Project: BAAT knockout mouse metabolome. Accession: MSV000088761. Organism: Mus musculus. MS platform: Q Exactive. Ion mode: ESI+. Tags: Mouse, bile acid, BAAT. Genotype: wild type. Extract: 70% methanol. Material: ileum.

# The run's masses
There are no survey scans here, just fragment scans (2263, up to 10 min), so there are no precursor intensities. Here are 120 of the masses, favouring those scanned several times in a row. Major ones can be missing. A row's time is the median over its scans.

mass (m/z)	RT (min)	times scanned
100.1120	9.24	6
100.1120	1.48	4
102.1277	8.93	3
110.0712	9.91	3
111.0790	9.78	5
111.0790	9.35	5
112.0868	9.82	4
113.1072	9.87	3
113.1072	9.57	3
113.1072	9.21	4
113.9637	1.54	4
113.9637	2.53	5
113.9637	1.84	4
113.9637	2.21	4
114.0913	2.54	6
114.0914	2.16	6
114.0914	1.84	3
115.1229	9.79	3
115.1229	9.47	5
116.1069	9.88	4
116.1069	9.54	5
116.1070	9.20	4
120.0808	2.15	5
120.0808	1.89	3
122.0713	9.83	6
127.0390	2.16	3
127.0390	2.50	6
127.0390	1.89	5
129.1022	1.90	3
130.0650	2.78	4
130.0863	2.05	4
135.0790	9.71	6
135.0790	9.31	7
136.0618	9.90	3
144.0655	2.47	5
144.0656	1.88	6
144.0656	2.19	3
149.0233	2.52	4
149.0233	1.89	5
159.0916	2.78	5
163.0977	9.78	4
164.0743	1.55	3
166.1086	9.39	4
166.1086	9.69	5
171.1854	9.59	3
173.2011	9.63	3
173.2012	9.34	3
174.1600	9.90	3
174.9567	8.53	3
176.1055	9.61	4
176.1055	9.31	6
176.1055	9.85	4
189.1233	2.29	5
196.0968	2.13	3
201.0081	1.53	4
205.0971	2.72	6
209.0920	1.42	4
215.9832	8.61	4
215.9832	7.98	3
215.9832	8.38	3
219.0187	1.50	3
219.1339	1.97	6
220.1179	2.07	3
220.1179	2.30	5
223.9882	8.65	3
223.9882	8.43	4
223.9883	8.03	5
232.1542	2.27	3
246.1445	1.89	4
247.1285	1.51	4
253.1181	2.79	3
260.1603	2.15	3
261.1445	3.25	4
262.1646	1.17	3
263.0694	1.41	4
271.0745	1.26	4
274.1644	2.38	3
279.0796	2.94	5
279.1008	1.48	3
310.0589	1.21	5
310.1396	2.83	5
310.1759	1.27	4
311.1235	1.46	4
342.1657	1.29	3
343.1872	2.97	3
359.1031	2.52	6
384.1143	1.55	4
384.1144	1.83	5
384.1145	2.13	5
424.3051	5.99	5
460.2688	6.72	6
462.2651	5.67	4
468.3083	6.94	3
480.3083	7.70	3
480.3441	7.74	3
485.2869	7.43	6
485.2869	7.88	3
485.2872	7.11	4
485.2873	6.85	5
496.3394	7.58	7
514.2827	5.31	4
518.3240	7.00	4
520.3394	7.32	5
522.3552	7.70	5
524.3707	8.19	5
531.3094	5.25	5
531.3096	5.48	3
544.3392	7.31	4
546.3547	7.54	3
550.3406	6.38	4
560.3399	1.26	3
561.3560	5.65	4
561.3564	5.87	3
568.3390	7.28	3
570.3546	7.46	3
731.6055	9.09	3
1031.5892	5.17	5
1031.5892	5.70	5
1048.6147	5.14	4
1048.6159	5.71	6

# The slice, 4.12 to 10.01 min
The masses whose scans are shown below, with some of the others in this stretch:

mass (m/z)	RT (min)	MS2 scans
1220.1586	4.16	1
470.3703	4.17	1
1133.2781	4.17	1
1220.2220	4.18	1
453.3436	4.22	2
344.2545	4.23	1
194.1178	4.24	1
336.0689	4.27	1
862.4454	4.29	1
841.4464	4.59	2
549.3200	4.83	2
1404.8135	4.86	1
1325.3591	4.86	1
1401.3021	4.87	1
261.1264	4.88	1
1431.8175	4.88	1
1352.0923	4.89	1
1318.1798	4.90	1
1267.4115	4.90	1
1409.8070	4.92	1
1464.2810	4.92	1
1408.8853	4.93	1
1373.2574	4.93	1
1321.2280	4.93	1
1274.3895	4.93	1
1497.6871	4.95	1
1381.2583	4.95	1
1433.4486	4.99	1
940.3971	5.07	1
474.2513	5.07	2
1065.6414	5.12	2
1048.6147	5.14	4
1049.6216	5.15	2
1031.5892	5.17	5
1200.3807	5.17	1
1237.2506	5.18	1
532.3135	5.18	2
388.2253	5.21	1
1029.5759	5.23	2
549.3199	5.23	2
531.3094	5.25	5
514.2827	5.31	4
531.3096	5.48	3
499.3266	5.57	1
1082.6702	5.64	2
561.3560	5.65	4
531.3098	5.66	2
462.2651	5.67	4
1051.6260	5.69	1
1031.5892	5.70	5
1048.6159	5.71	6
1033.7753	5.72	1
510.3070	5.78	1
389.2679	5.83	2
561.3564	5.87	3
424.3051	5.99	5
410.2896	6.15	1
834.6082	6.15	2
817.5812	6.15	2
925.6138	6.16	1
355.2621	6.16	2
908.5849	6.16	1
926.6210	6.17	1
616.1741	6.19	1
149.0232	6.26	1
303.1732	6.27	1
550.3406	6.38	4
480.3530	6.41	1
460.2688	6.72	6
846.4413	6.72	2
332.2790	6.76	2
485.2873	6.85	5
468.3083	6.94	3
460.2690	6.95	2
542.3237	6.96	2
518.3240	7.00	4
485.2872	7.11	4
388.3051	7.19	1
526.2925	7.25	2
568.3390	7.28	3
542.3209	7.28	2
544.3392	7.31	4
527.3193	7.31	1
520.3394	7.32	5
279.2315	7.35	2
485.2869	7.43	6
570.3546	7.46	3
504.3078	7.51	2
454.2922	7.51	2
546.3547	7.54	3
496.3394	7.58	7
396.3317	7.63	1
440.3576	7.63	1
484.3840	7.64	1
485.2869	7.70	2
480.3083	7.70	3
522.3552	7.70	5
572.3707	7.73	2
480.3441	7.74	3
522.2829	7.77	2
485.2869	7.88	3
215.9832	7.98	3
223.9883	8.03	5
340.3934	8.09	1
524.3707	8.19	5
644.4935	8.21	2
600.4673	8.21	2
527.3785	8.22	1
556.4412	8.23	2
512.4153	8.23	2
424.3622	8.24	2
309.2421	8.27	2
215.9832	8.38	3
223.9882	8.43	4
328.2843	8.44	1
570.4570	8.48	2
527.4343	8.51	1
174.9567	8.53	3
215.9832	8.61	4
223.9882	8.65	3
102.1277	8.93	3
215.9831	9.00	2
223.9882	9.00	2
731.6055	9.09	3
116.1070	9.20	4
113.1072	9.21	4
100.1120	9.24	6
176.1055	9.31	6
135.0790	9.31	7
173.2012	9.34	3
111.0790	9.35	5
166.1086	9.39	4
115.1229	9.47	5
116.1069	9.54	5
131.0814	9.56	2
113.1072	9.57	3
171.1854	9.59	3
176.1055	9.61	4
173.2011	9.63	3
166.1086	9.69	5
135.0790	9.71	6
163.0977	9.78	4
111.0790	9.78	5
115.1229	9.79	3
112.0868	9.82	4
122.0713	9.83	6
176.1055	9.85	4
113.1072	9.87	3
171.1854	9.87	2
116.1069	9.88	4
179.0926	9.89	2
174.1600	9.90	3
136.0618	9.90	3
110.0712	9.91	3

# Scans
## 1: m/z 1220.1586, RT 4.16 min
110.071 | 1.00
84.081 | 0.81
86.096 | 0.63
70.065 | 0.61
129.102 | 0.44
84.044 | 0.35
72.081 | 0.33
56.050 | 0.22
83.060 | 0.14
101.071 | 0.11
Small ions: 129.102 C6H13N2O+, 110.071 C5H8N3+, 101.071 C4H9N2O+, 86.096 C5H12N+, 84.081 C5H10N+, 84.044 C4H6NO+, 83.060 C4H7N2+, 72.081 C4H10N+, 70.065 C4H8N+, 56.050 C3H6N+. Often a marker: 110.071 (histidine immonium), 86.096 (leucine or isoleucine immonium), 84.081 (lysine or pipecolate immonium); isomers are possible.

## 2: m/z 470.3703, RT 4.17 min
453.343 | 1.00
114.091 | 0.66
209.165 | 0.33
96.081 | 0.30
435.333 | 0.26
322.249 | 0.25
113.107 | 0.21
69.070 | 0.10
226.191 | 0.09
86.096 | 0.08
[M+NH4]+ of C24H44N4O4; best candidate, uncertain: O=C1CCCCCNC(=O)CCCCCNC(=O)CCCCCNC(=O)CCCCCN1. (p = 0.61).
Fragment ions:
- 69.070 C5H9+
- 86.096 C5H12N+
- 96.081 C6H10N+
- 113.107 C6H13N2+
- 114.091 C6H12NO+
- 209.165 C12H21N2O+
- 226.191 C12H24N3O+
- 322.249 C18H32N3O2+ loss of C6H16N2O2
- 435.333 C24H43N4O3+ loss of H2O + NH3
- 453.343 C24H45N4O4+ loss of NH3
Ranked candidates for C24H44N4O4 [M+NH4]+:
- 0.61 O=C1CCCCCNC(=O)CCCCCNC(=O)CCCCCNC(=O)CCCCCN1
- 0.39 none of these

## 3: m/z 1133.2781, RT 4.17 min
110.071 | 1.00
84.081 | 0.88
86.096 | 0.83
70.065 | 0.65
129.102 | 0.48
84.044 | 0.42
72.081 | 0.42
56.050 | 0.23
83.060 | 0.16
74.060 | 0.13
Small ions: 129.102 C6H13N2O+, 110.071 C5H8N3+, 86.096 C5H12N+, 84.081 C5H10N+, 84.044 C4H6NO+, 83.060 C4H7N2+, 74.060 C3H8NO+, 72.081 C4H10N+, 70.065 C4H8N+, 56.050 C3H6N+. Often a marker: 110.071 (histidine immonium), 86.096 (leucine or isoleucine immonium), 84.081 (lysine or pipecolate immonium); isomers are possible.

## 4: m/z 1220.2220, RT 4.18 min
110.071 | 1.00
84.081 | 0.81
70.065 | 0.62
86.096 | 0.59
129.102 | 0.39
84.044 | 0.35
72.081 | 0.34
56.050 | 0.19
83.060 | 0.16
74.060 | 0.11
Small ions: 129.102 C6H13N2O+, 110.071 C5H8N3+, 86.096 C5H12N+, 84.081 C5H10N+, 84.044 C4H6NO+, 83.060 C4H7N2+, 74.060 C3H8NO+, 72.081 C4H10N+, 70.065 C4H8N+, 56.050 C3H6N+. Often a marker: 110.071 (histidine immonium), 86.096 (leucine or isoleucine immonium), 84.081 (lysine or pipecolate immonium); isomers are possible.

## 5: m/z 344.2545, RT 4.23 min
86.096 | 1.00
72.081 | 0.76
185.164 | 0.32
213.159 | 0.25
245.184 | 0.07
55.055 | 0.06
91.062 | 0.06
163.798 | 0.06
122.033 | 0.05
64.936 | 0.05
C17H34N3O4+; most likely C17H33N3O4 as [M+H]+. No structure assigned. (p = 0.97). Likely class: Polypeptides.
Fragment ions:
- 55.055 C4H7+
- 72.081 C4H10N+
- 86.096 C5H12N+
- 185.164 C10H21N2O+ loss of C7H13NO3
- 213.159 C11H21N2O2+ loss of C6H13NO2
Ranked candidates for C17H33N3O4 [M+H]+:
- 0.06 Val-Ile-Ile, CCC(C)C(NC(=O)C(NC(=O)C(N)C(C)C)C(C)CC)C(=O)O
- 0.04 Val-Ile-Leu, CCC(C)C(NC(=O)C(N)C(C)C)C(=O)NC(CC(C)C)C(=O)O
- 0.03 Val-Leu-Ile, CCC(C)C(NC(=O)C(CC(C)C)NC(=O)C(N)C(C)C)C(=O)O
- 0.87 none of these

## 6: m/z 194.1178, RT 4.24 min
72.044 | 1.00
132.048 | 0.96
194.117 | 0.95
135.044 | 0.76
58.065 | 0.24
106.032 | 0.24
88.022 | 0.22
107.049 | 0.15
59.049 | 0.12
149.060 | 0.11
C11H16NO2+; most likely C11H15NO2 as [M+H]+. No structure assigned. This scan alone may not settle the call. (p = 0.70).
Fragment ions:
- 58.065 C3H8N+ loss of C8H8O2
- 59.049 C3H7O+ loss of C8H9NO
- 72.044 C3H6NO+ loss of C8H10O
- 107.049 C7H7O+ loss of C4H9NO
- 135.044 C8H7O2+ loss of C3H9N
- 149.060 C9H9O2+ loss of C2H7N
- 194.117 C11H16NO2+ precursor

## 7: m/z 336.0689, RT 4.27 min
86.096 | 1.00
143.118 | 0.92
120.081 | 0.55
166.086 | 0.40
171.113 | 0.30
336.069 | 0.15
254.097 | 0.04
Tentative composition C19H14NO3S+. This scan alone may not settle the call.

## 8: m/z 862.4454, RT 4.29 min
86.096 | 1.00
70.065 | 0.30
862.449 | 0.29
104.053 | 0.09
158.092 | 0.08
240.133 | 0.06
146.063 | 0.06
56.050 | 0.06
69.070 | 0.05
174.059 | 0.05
Small ions: 158.092 C6H12N3O2+, 86.096 C5H12N+, 70.065 C4H8N+, 69.070 C5H9+, 56.050 C3H6N+. Often a marker: 86.096 (leucine or isoleucine immonium), 70.065 (proline immonium); isomers are possible.

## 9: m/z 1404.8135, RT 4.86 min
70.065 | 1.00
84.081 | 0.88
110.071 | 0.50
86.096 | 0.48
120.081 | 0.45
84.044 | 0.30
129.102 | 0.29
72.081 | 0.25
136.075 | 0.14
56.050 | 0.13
Small ions: 136.075 C8H10NO+, 129.102 C6H13N2O+, 120.081 C8H10N+, 110.071 C5H8N3+, 86.096 C5H12N+, 84.081 C5H10N+, 84.044 C4H6NO+, 72.081 C4H10N+, 70.065 C4H8N+, 56.050 C3H6N+. Often a marker: 120.081 (phenylalanine immonium), 110.071 (histidine immonium), 86.096 (leucine or isoleucine immonium); isomers are possible.

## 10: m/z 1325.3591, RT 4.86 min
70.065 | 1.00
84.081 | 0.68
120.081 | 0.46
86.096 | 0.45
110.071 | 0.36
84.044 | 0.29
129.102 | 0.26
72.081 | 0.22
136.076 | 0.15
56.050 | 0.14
Small ions: 136.076 C8H10NO+, 129.102 C6H13N2O+, 120.081 C8H10N+, 110.071 C5H8N3+, 86.096 C5H12N+, 84.081 C5H10N+, 84.044 C4H6NO+, 72.081 C4H10N+, 70.065 C4H8N+, 56.050 C3H6N+. Often a marker: 136.076 (tyrosine immonium), 120.081 (phenylalanine immonium), 110.071 (histidine immonium); isomers are possible.

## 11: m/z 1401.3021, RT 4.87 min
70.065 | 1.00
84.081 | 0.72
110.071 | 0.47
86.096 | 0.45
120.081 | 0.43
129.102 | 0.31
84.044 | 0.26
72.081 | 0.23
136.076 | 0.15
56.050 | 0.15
Small ions: 136.076 C8H10NO+, 129.102 C6H13N2O+, 120.081 C8H10N+, 110.071 C5H8N3+, 86.096 C5H12N+, 84.081 C5H10N+, 84.044 C4H6NO+, 72.081 C4H10N+, 70.065 C4H8N+, 56.050 C3H6N+. Often a marker: 136.076 (tyrosine immonium), 120.081 (phenylalanine immonium), 110.071 (histidine immonium); isomers are possible.

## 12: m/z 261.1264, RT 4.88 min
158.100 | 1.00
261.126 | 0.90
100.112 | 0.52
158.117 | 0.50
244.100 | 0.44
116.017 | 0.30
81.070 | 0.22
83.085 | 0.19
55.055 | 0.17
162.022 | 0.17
[M+H]+ of C11H20N2O3S; a weak lead is 2-[(2-pentyl-1,3-thiazolidine-4-carbonyl)amino]acetic acid, CCCCCC1NC(C(=O)NCC(=O)O)CS1 or something close to it. (p = 0.66).
Fragment ions:
- 55.055 C4H7+
- 81.070 C6H9+ loss of C5H12N2O3S
- 83.085 C6H11+ loss of C5H10N2O3S
- 100.112 C6H14N+ loss of C5H7NO3S
- 116.017 C4H6NOS+ loss of C7H15NO2
- 158.100 C8H16NS+ loss of C3H5NO3
- 158.117 C8H16NO2+ loss of C3H5NOS
- 162.022 C5H8NO3S+ loss of C6H13N
- 244.100 C11H18NO3S+ loss of NH3
- 261.126 C11H21N2O3S+ precursor

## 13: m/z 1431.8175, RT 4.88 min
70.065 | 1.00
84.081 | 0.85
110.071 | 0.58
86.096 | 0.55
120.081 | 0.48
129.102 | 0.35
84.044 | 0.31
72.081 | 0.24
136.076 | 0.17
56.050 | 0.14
Small ions: 136.076 C8H10NO+, 129.102 C6H13N2O+, 120.081 C8H10N+, 110.071 C5H8N3+, 86.096 C5H12N+, 84.081 C5H10N+, 84.044 C4H6NO+, 72.081 C4H10N+, 70.065 C4H8N+, 56.050 C3H6N+. Often a marker: 136.076 (tyrosine immonium), 120.081 (phenylalanine immonium), 110.071 (histidine immonium); isomers are possible.

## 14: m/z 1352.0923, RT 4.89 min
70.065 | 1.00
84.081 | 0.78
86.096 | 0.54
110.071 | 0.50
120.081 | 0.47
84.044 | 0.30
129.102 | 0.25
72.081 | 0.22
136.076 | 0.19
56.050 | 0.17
Small ions: 136.076 C8H10NO+, 129.102 C6H13N2O+, 120.081 C8H10N+, 110.071 C5H8N3+, 86.096 C5H12N+, 84.081 C5H10N+, 84.044 C4H6NO+, 72.081 C4H10N+, 70.065 C4H8N+, 56.050 C3H6N+. Often a marker: 136.076 (tyrosine immonium), 120.081 (phenylalanine immonium), 110.071 (histidine immonium); isomers are possible.

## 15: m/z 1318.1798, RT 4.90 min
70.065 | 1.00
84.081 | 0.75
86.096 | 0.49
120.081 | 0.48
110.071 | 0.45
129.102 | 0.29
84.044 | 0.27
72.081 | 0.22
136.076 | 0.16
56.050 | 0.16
Small ions: 136.076 C8H10NO+, 129.102 C6H13N2O+, 120.081 C8H10N+, 110.071 C5H8N3+, 86.096 C5H12N+, 84.081 C5H10N+, 84.044 C4H6NO+, 72.081 C4H10N+, 70.065 C4H8N+, 56.050 C3H6N+. Often a marker: 136.076 (tyrosine immonium), 120.081 (phenylalanine immonium), 110.071 (histidine immonium); isomers are possible.

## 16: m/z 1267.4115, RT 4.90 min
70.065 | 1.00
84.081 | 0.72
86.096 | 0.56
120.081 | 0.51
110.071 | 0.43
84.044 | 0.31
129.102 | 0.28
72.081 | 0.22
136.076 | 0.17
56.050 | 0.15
Small ions: 136.076 C8H10NO+, 129.102 C6H13N2O+, 120.081 C8H10N+, 110.071 C5H8N3+, 86.096 C5H12N+, 84.081 C5H10N+, 84.044 C4H6NO+, 72.081 C4H10N+, 70.065 C4H8N+, 56.050 C3H6N+. Often a marker: 136.076 (tyrosine immonium), 120.081 (phenylalanine immonium), 110.071 (histidine immonium); isomers are possible.

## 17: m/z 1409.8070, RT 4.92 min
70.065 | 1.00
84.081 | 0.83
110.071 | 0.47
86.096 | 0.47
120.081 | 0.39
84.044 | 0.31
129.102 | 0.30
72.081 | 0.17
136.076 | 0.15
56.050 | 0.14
Small ions: 136.076 C8H10NO+, 129.102 C6H13N2O+, 120.081 C8H10N+, 110.071 C5H8N3+, 86.096 C5H12N+, 84.081 C5H10N+, 84.044 C4H6NO+, 72.081 C4H10N+, 70.065 C4H8N+, 56.050 C3H6N+. Often a marker: 136.076 (tyrosine immonium), 120.081 (phenylalanine immonium), 110.071 (histidine immonium); isomers are possible.

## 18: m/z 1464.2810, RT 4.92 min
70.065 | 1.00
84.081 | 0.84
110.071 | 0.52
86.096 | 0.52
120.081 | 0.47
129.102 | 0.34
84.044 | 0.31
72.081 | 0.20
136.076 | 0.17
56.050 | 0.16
Small ions: 136.076 C8H10NO+, 129.102 C6H13N2O+, 120.081 C8H10N+, 110.071 C5H8N3+, 86.096 C5H12N+, 84.081 C5H10N+, 84.044 C4H6NO+, 72.081 C4H10N+, 70.065 C4H8N+, 56.050 C3H6N+. Often a marker: 136.076 (tyrosine immonium), 120.081 (phenylalanine immonium), 110.071 (histidine immonium); isomers are possible.

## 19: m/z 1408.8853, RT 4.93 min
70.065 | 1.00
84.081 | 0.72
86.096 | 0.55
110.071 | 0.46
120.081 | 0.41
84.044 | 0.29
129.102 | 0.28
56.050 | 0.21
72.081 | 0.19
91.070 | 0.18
Small ions: 129.102 C6H13N2O+, 120.081 C8H10N+, 110.071 C5H8N3+, 86.096 C5H12N+, 84.081 C5H10N+, 84.044 C4H6NO+, 72.081 C4H10N+, 70.065 C4H8N+, 56.050 C3H6N+. Often a marker: 120.081 (phenylalanine immonium), 110.071 (histidine immonium), 86.096 (leucine or isoleucine immonium); isomers are possible.

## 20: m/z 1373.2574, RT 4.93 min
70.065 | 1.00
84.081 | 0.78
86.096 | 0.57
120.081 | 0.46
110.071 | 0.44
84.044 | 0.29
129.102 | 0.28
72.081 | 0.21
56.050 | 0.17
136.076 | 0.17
Small ions: 136.076 C8H10NO+, 129.102 C6H13N2O+, 120.081 C8H10N+, 110.071 C5H8N3+, 86.096 C5H12N+, 84.081 C5H10N+, 84.044 C4H6NO+, 72.081 C4H10N+, 70.065 C4H8N+, 56.050 C3H6N+. Often a marker: 136.076 (tyrosine immonium), 120.081 (phenylalanine immonium), 110.071 (histidine immonium); isomers are possible.

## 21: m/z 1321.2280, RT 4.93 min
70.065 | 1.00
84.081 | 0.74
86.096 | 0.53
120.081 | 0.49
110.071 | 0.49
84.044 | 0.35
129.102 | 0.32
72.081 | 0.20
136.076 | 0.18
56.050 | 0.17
Small ions: 136.076 C8H10NO+, 129.102 C6H13N2O+, 120.081 C8H10N+, 110.071 C5H8N3+, 86.096 C5H12N+, 84.081 C5H10N+, 84.044 C4H6NO+, 72.081 C4H10N+, 70.065 C4H8N+, 56.050 C3H6N+. Often a marker: 136.076 (tyrosine immonium), 120.081 (phenylalanine immonium), 110.071 (histidine immonium); isomers are possible.

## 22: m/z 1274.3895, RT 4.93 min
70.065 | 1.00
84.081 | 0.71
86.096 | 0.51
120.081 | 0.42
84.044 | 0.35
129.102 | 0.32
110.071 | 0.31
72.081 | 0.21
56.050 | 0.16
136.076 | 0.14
Small ions: 136.076 C8H10NO+, 129.102 C6H13N2O+, 120.081 C8H10N+, 110.071 C5H8N3+, 86.096 C5H12N+, 84.081 C5H10N+, 84.044 C4H6NO+, 72.081 C4H10N+, 70.065 C4H8N+, 56.050 C3H6N+. Often a marker: 120.081 (phenylalanine immonium), 110.071 (histidine immonium), 86.096 (leucine or isoleucine immonium); isomers are possible.

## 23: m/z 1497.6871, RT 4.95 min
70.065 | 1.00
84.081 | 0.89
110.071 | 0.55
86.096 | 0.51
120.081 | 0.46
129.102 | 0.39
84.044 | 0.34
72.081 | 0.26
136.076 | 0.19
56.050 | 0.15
Small ions: 136.076 C8H10NO+, 129.102 C6H13N2O+, 120.081 C8H10N+, 110.071 C5H8N3+, 86.096 C5H12N+, 84.081 C5H10N+, 84.044 C4H6NO+, 72.081 C4H10N+, 70.065 C4H8N+, 56.050 C3H6N+. Often a marker: 136.076 (tyrosine immonium), 120.081 (phenylalanine immonium), 110.071 (histidine immonium); isomers are possible.

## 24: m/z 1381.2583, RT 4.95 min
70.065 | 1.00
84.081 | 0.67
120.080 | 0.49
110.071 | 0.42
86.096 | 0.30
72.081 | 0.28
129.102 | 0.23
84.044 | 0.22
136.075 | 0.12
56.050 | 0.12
Small ions: 136.075 C8H10NO+, 129.102 C6H13N2O+, 120.080 C8H10N+, 110.071 C5H8N3+, 86.096 C5H12N+, 84.081 C5H10N+, 84.044 C4H6NO+, 72.081 C4H10N+, 70.065 C4H8N+, 56.050 C3H6N+. Often a marker: 120.080 (phenylalanine immonium), 110.071 (histidine immonium), 86.096 (leucine or isoleucine immonium); isomers are possible.

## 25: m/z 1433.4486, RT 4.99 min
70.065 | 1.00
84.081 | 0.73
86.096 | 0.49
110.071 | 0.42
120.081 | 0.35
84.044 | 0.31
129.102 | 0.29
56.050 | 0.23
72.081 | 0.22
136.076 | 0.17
Small ions: 136.076 C8H10NO+, 129.102 C6H13N2O+, 120.081 C8H10N+, 110.071 C5H8N3+, 86.096 C5H12N+, 84.081 C5H10N+, 84.044 C4H6NO+, 72.081 C4H10N+, 70.065 C4H8N+, 56.050 C3H6N+. Often a marker: 136.076 (tyrosine immonium), 120.081 (phenylalanine immonium), 110.071 (histidine immonium); isomers are possible.

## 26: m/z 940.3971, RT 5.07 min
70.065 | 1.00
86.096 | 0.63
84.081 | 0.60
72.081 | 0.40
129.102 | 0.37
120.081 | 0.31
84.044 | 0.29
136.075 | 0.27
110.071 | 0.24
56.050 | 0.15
Small ions: 136.075 C8H10NO+, 129.102 C6H13N2O+, 120.081 C8H10N+, 110.071 C5H8N3+, 86.096 C5H12N+, 84.081 C5H10N+, 84.044 C4H6NO+, 72.081 C4H10N+, 70.065 C4H8N+, 56.050 C3H6N+. Often a marker: 136.075 (tyrosine immonium), 120.081 (phenylalanine immonium), 110.071 (histidine immonium); isomers are possible.

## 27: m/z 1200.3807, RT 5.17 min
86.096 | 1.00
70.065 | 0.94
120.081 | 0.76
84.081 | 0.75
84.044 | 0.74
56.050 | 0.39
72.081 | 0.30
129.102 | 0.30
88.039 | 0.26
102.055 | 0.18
Small ions: 129.102 C6H13N2O+, 120.081 C8H10N+, 102.055 C4H8NO2+, 88.039 C3H6NO2+, 86.096 C5H12N+, 84.081 C5H10N+, 84.044 C4H6NO+, 72.081 C4H10N+, 70.065 C4H8N+, 56.050 C3H6N+. Often a marker: 120.081 (phenylalanine immonium), 86.096 (leucine or isoleucine immonium), 84.081 (lysine or pipecolate immonium); isomers are possible.

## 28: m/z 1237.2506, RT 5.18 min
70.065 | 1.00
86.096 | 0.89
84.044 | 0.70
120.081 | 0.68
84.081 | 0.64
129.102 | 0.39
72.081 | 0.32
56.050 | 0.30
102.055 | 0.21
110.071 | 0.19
Small ions: 129.102 C6H13N2O+, 120.081 C8H10N+, 110.071 C5H8N3+, 102.055 C4H8NO2+, 86.096 C5H12N+, 84.081 C5H10N+, 84.044 C4H6NO+, 72.081 C4H10N+, 70.065 C4H8N+, 56.050 C3H6N+. Often a marker: 120.081 (phenylalanine immonium), 110.071 (histidine immonium), 86.096 (leucine or isoleucine immonium); isomers are possible.

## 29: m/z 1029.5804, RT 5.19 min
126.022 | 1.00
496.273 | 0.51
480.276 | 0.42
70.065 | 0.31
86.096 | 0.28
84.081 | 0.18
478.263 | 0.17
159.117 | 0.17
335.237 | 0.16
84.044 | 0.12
Small ions: 159.117 C12H15+, 86.096 C5H12N+, 84.081 C5H10N+, 84.044 C4H6NO+, 70.065 C4H8N+. Often a marker: 86.096 (leucine or isoleucine immonium), 84.081 (lysine or pipecolate immonium), 70.065 (proline immonium); isomers are possible.

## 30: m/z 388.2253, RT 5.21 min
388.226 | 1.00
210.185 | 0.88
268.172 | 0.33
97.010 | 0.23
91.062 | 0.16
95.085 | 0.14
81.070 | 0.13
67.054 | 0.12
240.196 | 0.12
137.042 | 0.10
Small ions: 95.085 C7H11+, 81.070 C6H9+, 67.054 C5H7+. Formula candidates: C18H34N3O4S+ 0.12.

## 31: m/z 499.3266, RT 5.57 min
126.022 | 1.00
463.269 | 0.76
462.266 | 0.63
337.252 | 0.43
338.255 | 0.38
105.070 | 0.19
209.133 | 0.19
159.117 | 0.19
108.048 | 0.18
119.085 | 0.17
C27H48NO5S+; most likely C27H47NO5S as [M+H]+. No structure assigned. What was isolated is the M+1 isotope of that ion. (p = 0.77)

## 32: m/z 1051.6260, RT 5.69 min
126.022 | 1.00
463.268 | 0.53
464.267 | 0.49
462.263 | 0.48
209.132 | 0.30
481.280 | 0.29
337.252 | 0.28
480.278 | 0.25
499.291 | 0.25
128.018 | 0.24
Not annotated.

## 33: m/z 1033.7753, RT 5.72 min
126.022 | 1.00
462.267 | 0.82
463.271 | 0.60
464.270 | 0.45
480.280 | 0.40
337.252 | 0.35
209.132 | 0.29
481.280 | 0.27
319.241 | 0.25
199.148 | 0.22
Not annotated.

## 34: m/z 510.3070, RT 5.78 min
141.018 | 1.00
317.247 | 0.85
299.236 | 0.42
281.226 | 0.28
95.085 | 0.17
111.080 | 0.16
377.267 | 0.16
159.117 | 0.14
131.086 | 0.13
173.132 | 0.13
Small ions: 173.132 C13H17+, 159.117 C12H15+, 141.018 C6H5O4+, 131.086 C10H11+, 111.080 C7H11O+, 95.085 C7H11+.

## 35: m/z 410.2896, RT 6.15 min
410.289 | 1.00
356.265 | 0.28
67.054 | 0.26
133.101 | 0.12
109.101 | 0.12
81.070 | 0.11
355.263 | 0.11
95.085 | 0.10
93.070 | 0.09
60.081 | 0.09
C23H40NO5+; most likely C23H39NO5 as [M+H]+. No structure assigned. This scan alone may not settle the call. (p = 0.76).
Fragment ions:
- 60.081 C3H10N+
- 67.054 C5H7+
- 81.070 C6H9+
- 93.070 C7H9+
- 95.085 C7H11+
- 109.101 C8H13+
- 133.101 C10H13+
- 410.289 C23H40NO5+ precursor

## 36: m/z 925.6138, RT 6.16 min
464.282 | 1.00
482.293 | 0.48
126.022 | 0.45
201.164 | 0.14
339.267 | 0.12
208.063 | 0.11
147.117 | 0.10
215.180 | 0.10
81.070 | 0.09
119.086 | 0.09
Small ions: 119.086 C9H11+, 81.070 C6H9+.

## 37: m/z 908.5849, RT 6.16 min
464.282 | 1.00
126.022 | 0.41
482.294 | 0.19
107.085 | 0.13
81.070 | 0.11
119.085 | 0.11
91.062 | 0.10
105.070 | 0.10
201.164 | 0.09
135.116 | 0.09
Small ions: 135.116 C10H15+, 119.085 C9H11+, 107.085 C8H11+, 105.070 C8H9+, 81.070 C6H9+.

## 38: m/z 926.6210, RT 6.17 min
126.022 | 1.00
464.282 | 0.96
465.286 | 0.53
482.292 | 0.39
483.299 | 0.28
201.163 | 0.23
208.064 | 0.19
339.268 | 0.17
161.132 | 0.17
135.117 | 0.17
Small ions: 161.132 C12H17+, 135.117 C10H15+.

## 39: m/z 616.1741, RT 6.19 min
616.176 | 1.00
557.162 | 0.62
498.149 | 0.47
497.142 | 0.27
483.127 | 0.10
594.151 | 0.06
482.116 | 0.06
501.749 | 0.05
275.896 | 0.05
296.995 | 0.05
Formula candidates: C21H35N3O16P+ 0.15.

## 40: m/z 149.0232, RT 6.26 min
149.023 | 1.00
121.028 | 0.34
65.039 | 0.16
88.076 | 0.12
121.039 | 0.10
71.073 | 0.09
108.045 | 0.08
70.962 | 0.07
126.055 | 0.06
Composition C8H5O3+; not identified further.

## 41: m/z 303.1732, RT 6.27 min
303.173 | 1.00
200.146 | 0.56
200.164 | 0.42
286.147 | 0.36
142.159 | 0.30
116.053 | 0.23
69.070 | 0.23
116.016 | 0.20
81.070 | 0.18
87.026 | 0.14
[M+H]+ of C14H26N2O3S; probably 2-[(2-octyl-1,3-thiazolidine-4-carbonyl)amino]acetic acid, CCCCCCCCC1NC(C(=O)NCC(=O)O)CS1 or a near isomer. (p = 0.71). Likely class: Carboxylic acids and derivatives.
Fragment ions:
- 69.070 C5H9+
- 81.070 C6H9+
- 87.026 C4H7S+
- 116.016 C4H6NOS+ loss of C10H21NO2
- 116.053 C5H10NS+ loss of C9H17NO3
- 142.159 C9H20N+ loss of C5H7NO3S
- 200.146 C11H22NS+ loss of C3H5NO3
- 200.164 C11H22NO2+ loss of C3H5NOS
- 286.147 C14H24NO3S+ loss of NH3
- 303.173 C14H27N2O3S+ precursor

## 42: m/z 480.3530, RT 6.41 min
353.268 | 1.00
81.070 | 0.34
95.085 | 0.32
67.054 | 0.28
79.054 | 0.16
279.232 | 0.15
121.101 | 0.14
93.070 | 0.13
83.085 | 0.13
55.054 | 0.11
Formula candidates: C24H50NO8+ 0.72. The first would be C24H46O8 as [M+NH4]+. Assuming C24H50NO8+: assigned ions: 353.268 C21H37O4+, 121.101 C9H13+, 95.085 C7H11+, 93.070 C7H9+, 83.085 C6H11+, 81.070 C6H9+, 79.054 C6H7+, 67.054 C5H7+, 55.054 C4H7+.

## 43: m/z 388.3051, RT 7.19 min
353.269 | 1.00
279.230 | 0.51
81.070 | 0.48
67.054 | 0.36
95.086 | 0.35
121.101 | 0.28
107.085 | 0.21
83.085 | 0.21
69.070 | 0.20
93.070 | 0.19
C21H42NO5+; most likely C21H38O5 as [M+NH4]+. No structure assigned. (p = 0.93).
Fragment ions:
- 67.054 C5H7+
- 69.070 C5H9+
- 81.070 C6H9+
- 83.085 C6H11+
- 93.070 C7H9+
- 95.086 C7H11+
- 107.085 C8H11+
- 121.101 C9H13+
- 353.269 C21H37O4+ loss of H2O + NH3

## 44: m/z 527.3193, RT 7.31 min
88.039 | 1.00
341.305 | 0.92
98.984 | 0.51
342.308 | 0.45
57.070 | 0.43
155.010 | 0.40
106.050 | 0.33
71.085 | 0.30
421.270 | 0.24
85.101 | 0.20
Tentative composition C24H43N6O7+. This spectrum alone may not be enough to confirm it. (p = 0.61).
Fragment ions:
- 57.070 C4H9+
- 71.085 C5H11+
- 85.101 C6H13+
- 88.039 C3H6NO2+
- 106.050 C3H8NO3+

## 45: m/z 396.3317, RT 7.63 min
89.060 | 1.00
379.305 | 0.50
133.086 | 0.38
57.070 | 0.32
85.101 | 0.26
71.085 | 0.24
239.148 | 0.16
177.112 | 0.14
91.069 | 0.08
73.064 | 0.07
[M+NH4]+ of C20H42O6; a weak lead is 2-[2-[2-[2-(2-decoxyethoxy)ethoxy]ethoxy]ethoxy]ethanol, CCCCCCCCCCOCCOCCOCCOCCOCCO or something close to it. (p = 0.51). Likely class: Organooxygen compounds.
Fragment ions:
- 57.070 C4H9+
- 71.085 C5H11+
- 73.064 C4H9O+
- 85.101 C6H13+
- 89.060 C4H9O2+
- 133.086 C6H13O3+
- 177.112 C8H17O4+
- 239.148 C10H23O6+ loss of C10H23N
- 379.305 C20H43O6+ loss of NH3

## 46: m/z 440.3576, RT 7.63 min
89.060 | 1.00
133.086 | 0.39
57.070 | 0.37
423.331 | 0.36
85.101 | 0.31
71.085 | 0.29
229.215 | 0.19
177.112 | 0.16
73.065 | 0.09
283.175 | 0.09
[M+NH4]+ of C22H46O7; a weak lead is CCCCCCCCCCOCCOCCOCCOCCOCCOCCO or something close to it. (p = 0.64). Likely class: Organooxygen compounds.
Fragment ions:
- 57.070 C4H9+
- 71.085 C5H11+
- 73.065 C4H9O+
- 85.101 C6H13+
- 89.060 C4H9O2+
- 133.086 C6H13O3+
- 177.112 C8H17O4+
- 229.215 C14H29O2+
- 283.175 C12H27O7+ loss of C10H23N
- 423.331 C22H47O7+ loss of NH3

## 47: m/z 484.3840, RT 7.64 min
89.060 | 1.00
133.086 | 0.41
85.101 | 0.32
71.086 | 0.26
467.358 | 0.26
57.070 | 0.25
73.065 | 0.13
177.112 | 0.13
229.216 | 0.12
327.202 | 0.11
[M+NH4]+ of C24H50O8; a weak lead is CCCCCCCCCCOCCOCCOCCOCCOCCOCCOCCO or something close to it. (p = 0.66). Likely class: Organooxygen compounds.
Fragment ions:
- 57.070 C4H9+
- 71.086 C5H11+
- 73.065 C4H9O+
- 85.101 C6H13+
- 89.060 C4H9O2+
- 133.086 C6H13O3+
- 177.112 C8H17O4+
- 229.216 C14H29O2+
- 327.202 C14H31O8+ loss of C10H23N
- 467.358 C24H51O8+ loss of NH3

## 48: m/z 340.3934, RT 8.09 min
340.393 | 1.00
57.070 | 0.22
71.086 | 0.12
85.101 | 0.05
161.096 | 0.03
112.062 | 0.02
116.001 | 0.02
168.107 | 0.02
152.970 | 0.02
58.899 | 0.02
Composition C23H50N+; not identified further. This scan alone may not settle the call. (p = 0.92).
Fragment ions:
- 57.070 C4H9+
- 71.086 C5H11+
- 85.101 C6H13+
- 340.393 C23H50N+ precursor

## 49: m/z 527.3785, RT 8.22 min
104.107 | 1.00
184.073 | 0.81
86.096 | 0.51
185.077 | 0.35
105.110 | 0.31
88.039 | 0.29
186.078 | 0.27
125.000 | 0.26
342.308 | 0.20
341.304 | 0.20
Small ions: 104.107 C5H14NO+, 88.039 C3H6NO2+, 86.096 C5H12N+. Often a marker: 104.107 (choline); isomers are possible.

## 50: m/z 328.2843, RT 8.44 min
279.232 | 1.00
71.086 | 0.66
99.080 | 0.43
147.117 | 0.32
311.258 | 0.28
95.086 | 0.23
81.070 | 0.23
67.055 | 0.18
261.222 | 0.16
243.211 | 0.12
Tentatively the lipid FA 18:2;O methyl ester (C19H34O3, [M+NH4]+). (p = 0.52).
Fragment ions:
- 67.055 C5H7+
- 71.086 C5H11+
- 81.070 C6H9+
- 95.086 C7H11+
- 99.080 C6H11O+
- 147.117 C11H15+
- 243.211 C18H27+
- 261.222 C18H29O+
- 279.232 C18H31O2+
- 311.258 C19H35O3+ loss of NH3

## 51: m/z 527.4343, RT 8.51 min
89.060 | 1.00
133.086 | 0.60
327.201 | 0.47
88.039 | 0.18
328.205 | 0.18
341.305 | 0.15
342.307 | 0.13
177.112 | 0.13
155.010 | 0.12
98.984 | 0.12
C27H60NO8+; most likely C27H56O8 as [M+NH4]+. No structure assigned. (p = 0.81) Likely class: Organooxygen compounds. What was isolated is the M+1 isotope of that ion.

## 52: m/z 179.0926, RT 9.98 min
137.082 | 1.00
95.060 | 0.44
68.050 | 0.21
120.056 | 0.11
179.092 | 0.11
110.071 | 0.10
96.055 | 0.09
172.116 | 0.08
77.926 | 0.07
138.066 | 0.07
C8H11N4O+; most likely C8H10N4O as [M+H]+. No structure assigned. (p = 0.90).
Fragment ions:
- 68.050 C4H6N+ loss of C4H5N3O
- 95.060 C5H7N2+ loss of C3H4N2O
- 96.055 C4H6N3+ loss of C4H5NO
- 110.071 C5H8N3+ loss of C3H3NO
- 120.056 C6H6N3+ loss of C2H5NO
- 137.082 C6H9N4+ loss of C2H2O
- 138.066 C6H8N3O+ loss of C2H3N
- 179.092 C8H11N4O+ precursor

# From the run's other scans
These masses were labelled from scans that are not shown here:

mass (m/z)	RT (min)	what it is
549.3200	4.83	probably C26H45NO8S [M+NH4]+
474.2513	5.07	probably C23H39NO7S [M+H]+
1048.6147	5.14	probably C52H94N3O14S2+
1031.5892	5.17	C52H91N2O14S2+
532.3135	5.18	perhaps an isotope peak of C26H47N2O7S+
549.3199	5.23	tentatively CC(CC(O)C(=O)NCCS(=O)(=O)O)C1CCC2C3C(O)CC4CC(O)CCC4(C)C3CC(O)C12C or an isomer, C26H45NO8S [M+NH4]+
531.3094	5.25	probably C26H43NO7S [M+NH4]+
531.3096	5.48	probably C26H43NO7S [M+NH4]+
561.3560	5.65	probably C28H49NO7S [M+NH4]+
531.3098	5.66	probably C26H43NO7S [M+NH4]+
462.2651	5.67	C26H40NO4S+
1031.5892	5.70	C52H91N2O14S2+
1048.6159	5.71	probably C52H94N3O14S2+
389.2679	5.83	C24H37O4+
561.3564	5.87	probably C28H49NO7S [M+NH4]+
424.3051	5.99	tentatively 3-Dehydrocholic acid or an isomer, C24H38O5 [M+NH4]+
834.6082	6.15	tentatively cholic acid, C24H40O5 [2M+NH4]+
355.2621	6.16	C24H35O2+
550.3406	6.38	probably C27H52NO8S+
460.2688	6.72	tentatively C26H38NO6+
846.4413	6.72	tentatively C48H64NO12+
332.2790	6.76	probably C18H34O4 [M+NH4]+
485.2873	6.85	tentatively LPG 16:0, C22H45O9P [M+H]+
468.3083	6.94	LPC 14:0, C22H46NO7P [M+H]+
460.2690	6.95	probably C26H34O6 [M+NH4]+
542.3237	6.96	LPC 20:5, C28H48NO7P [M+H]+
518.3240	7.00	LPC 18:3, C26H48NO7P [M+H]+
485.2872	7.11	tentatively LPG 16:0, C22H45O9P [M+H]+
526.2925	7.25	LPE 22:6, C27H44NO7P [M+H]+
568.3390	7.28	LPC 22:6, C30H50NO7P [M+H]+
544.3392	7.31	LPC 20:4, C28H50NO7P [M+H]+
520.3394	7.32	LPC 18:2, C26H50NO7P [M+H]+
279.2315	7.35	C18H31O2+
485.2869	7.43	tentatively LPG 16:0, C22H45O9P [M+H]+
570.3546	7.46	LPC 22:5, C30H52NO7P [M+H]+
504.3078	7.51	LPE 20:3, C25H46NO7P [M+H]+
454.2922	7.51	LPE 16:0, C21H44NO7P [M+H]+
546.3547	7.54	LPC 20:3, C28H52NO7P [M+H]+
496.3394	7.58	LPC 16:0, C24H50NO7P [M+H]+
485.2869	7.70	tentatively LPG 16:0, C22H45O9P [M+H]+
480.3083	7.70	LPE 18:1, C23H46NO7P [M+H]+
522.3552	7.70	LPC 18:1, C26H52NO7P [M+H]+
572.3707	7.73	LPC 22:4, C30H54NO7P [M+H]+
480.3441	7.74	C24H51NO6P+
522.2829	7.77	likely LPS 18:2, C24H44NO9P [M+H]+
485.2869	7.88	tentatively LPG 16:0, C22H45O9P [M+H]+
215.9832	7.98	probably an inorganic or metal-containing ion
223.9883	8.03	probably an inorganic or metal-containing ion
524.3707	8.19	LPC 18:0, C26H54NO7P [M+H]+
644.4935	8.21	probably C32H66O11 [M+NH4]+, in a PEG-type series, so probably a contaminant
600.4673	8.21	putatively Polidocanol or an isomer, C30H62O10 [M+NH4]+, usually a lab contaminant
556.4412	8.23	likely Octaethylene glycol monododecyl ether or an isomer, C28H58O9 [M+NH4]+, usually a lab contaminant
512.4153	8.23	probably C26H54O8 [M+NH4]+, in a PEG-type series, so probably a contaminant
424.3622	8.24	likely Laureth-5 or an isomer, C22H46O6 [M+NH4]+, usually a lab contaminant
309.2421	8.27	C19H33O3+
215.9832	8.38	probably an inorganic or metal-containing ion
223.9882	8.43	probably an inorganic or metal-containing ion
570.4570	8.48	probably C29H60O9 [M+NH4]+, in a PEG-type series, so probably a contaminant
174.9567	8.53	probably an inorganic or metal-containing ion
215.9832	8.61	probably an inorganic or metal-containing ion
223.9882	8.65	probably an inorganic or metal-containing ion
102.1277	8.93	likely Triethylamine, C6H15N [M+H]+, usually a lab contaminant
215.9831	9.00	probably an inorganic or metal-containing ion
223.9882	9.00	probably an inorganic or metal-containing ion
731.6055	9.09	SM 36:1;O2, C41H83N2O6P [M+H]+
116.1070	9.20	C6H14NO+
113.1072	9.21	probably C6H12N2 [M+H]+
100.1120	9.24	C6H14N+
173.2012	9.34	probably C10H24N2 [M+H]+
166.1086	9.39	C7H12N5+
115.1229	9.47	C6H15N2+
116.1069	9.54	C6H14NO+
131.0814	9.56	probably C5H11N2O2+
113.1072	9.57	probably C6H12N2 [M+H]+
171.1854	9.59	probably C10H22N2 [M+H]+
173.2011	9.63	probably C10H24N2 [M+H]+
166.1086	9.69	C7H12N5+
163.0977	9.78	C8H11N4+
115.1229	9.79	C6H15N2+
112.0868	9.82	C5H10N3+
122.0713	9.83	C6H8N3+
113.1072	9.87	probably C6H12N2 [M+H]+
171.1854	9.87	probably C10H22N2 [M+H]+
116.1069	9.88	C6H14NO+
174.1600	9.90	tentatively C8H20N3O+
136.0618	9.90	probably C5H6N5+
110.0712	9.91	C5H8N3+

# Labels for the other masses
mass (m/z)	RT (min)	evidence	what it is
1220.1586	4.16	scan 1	no label
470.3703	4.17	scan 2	tentatively O=C1CCCCCNC(=O)CCCCCNC(=O)CCCCCNC(=O)CCCCCN1, C24H44N4O4 [M+NH4]+, usually a lab contaminant
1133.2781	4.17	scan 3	no label
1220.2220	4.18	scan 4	no label
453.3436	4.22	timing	probably [M+H]+ of the molecule that gives 470.3703 (tentatively O=C1CCCCCNC(=O)CCCCCNC(=O)CCCCCNC(=O)CCCCCN1), usually a lab contaminant
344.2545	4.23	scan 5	probably C17H33N3O4 [M+H]+
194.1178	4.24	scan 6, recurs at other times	probably C11H15NO2 [M+H]+ (perhaps background, or a peak's tail)
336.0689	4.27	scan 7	tentatively C19H14NO3S+
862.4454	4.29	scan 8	no label
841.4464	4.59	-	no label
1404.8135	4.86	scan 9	no label
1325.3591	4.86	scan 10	no label
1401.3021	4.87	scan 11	no label
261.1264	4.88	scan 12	tentatively 2-[(2-pentyl-1,3-thiazolidine-4-carbonyl)amino]acetic acid or an isomer, C11H20N2O3S [M+H]+
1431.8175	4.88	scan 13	no label
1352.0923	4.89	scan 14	no label
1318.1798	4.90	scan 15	no label
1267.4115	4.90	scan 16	no label
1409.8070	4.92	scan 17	no label
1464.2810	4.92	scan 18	no label
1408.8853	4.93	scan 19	no label
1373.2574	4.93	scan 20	no label
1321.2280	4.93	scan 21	no label
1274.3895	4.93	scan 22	no label
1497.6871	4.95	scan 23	no label
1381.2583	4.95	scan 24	no label
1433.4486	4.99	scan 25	no label
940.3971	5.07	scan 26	no label
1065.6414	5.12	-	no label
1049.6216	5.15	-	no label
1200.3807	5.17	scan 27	no label
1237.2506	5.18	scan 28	no label
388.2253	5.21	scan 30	no label
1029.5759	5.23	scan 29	no label
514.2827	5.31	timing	probably [M+H-H2O]+ of the molecule that gives 549.3199 (C26H45NO8S)
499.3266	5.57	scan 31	perhaps an isotope peak of C27H48NO5S+
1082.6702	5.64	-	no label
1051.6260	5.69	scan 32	no label
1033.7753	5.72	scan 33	no label
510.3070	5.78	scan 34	no label
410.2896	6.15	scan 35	probably C23H39NO5 [M+H]+
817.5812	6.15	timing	probably [2M+H]+ of the molecule that gives 834.6082 (tentatively cholic acid)
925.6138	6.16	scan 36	no label
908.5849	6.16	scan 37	no label
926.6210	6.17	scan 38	no label
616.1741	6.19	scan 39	no label
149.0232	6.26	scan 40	probably C8H5O3+
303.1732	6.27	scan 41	likely 2-[(2-octyl-1,3-thiazolidine-4-carbonyl)amino]acetic acid or an isomer, C14H26N2O3S [M+H]+
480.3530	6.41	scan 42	no label
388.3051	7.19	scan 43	probably C21H38O5 [M+NH4]+
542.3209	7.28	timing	probably [M+Na]+ of the molecule that gives 520.3394 (LPC 18:2)
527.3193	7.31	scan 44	tentatively C24H43N6O7+
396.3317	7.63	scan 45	tentatively 2-[2-[2-[2-(2-decoxyethoxy)ethoxy]ethoxy]ethoxy]ethanol or an isomer, C20H42O6 [M+NH4]+, usually a lab contaminant
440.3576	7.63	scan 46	tentatively CCCCCCCCCCOCCOCCOCCOCCOCCOCCO or an isomer, C22H46O7 [M+NH4]+, usually a lab contaminant
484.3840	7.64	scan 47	tentatively CCCCCCCCCCOCCOCCOCCOCCOCCOCCOCCO or an isomer, C24H50O8 [M+NH4]+, usually a lab contaminant
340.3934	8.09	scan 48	probably C23H50N+
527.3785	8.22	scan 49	no label
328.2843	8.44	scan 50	tentatively FA 18:2;O methyl ester, C19H34O3 [M+NH4]+
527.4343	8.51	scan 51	perhaps an isotope peak of C27H60NO8+
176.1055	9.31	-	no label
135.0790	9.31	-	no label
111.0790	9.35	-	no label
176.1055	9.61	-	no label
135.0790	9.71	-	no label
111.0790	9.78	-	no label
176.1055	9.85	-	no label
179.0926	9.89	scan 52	probably C8H10N4O [M+H]+

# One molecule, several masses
- At 4.17 min, 2 masses probably come from one molecule, tentatively O=C1CCCCCNC(=O)CCCCCNC(=O)CCCCCNC(=O)CCCCCN1 (C24H44N4O4), usually a lab contaminant: 470.3703 [M+NH4]+ and 453.3436 [M+H]+.
- At 5.23 min, 2 masses probably come from one molecule, tentatively CC(CC(O)C(=O)NCCS(=O)(=O)O)C1CCC2C3C(O)CC4CC(O)CCC4(C)C3CC(O)C12C or an isomer (C26H45NO8S): 549.3199 [M+NH4]+ and 514.2827 [M+H-H2O]+.
- At 6.15 min, 2 masses probably come from one molecule, tentatively cholic acid (C24H40O5): 834.6082 [2M+NH4]+ and 817.5812 [2M+H]+.
- At 7.32 min, 2 masses probably come from one molecule, LPC 18:2 (C26H50NO7P): 520.3394 [M+H]+ and 542.3209 [M+Na]+.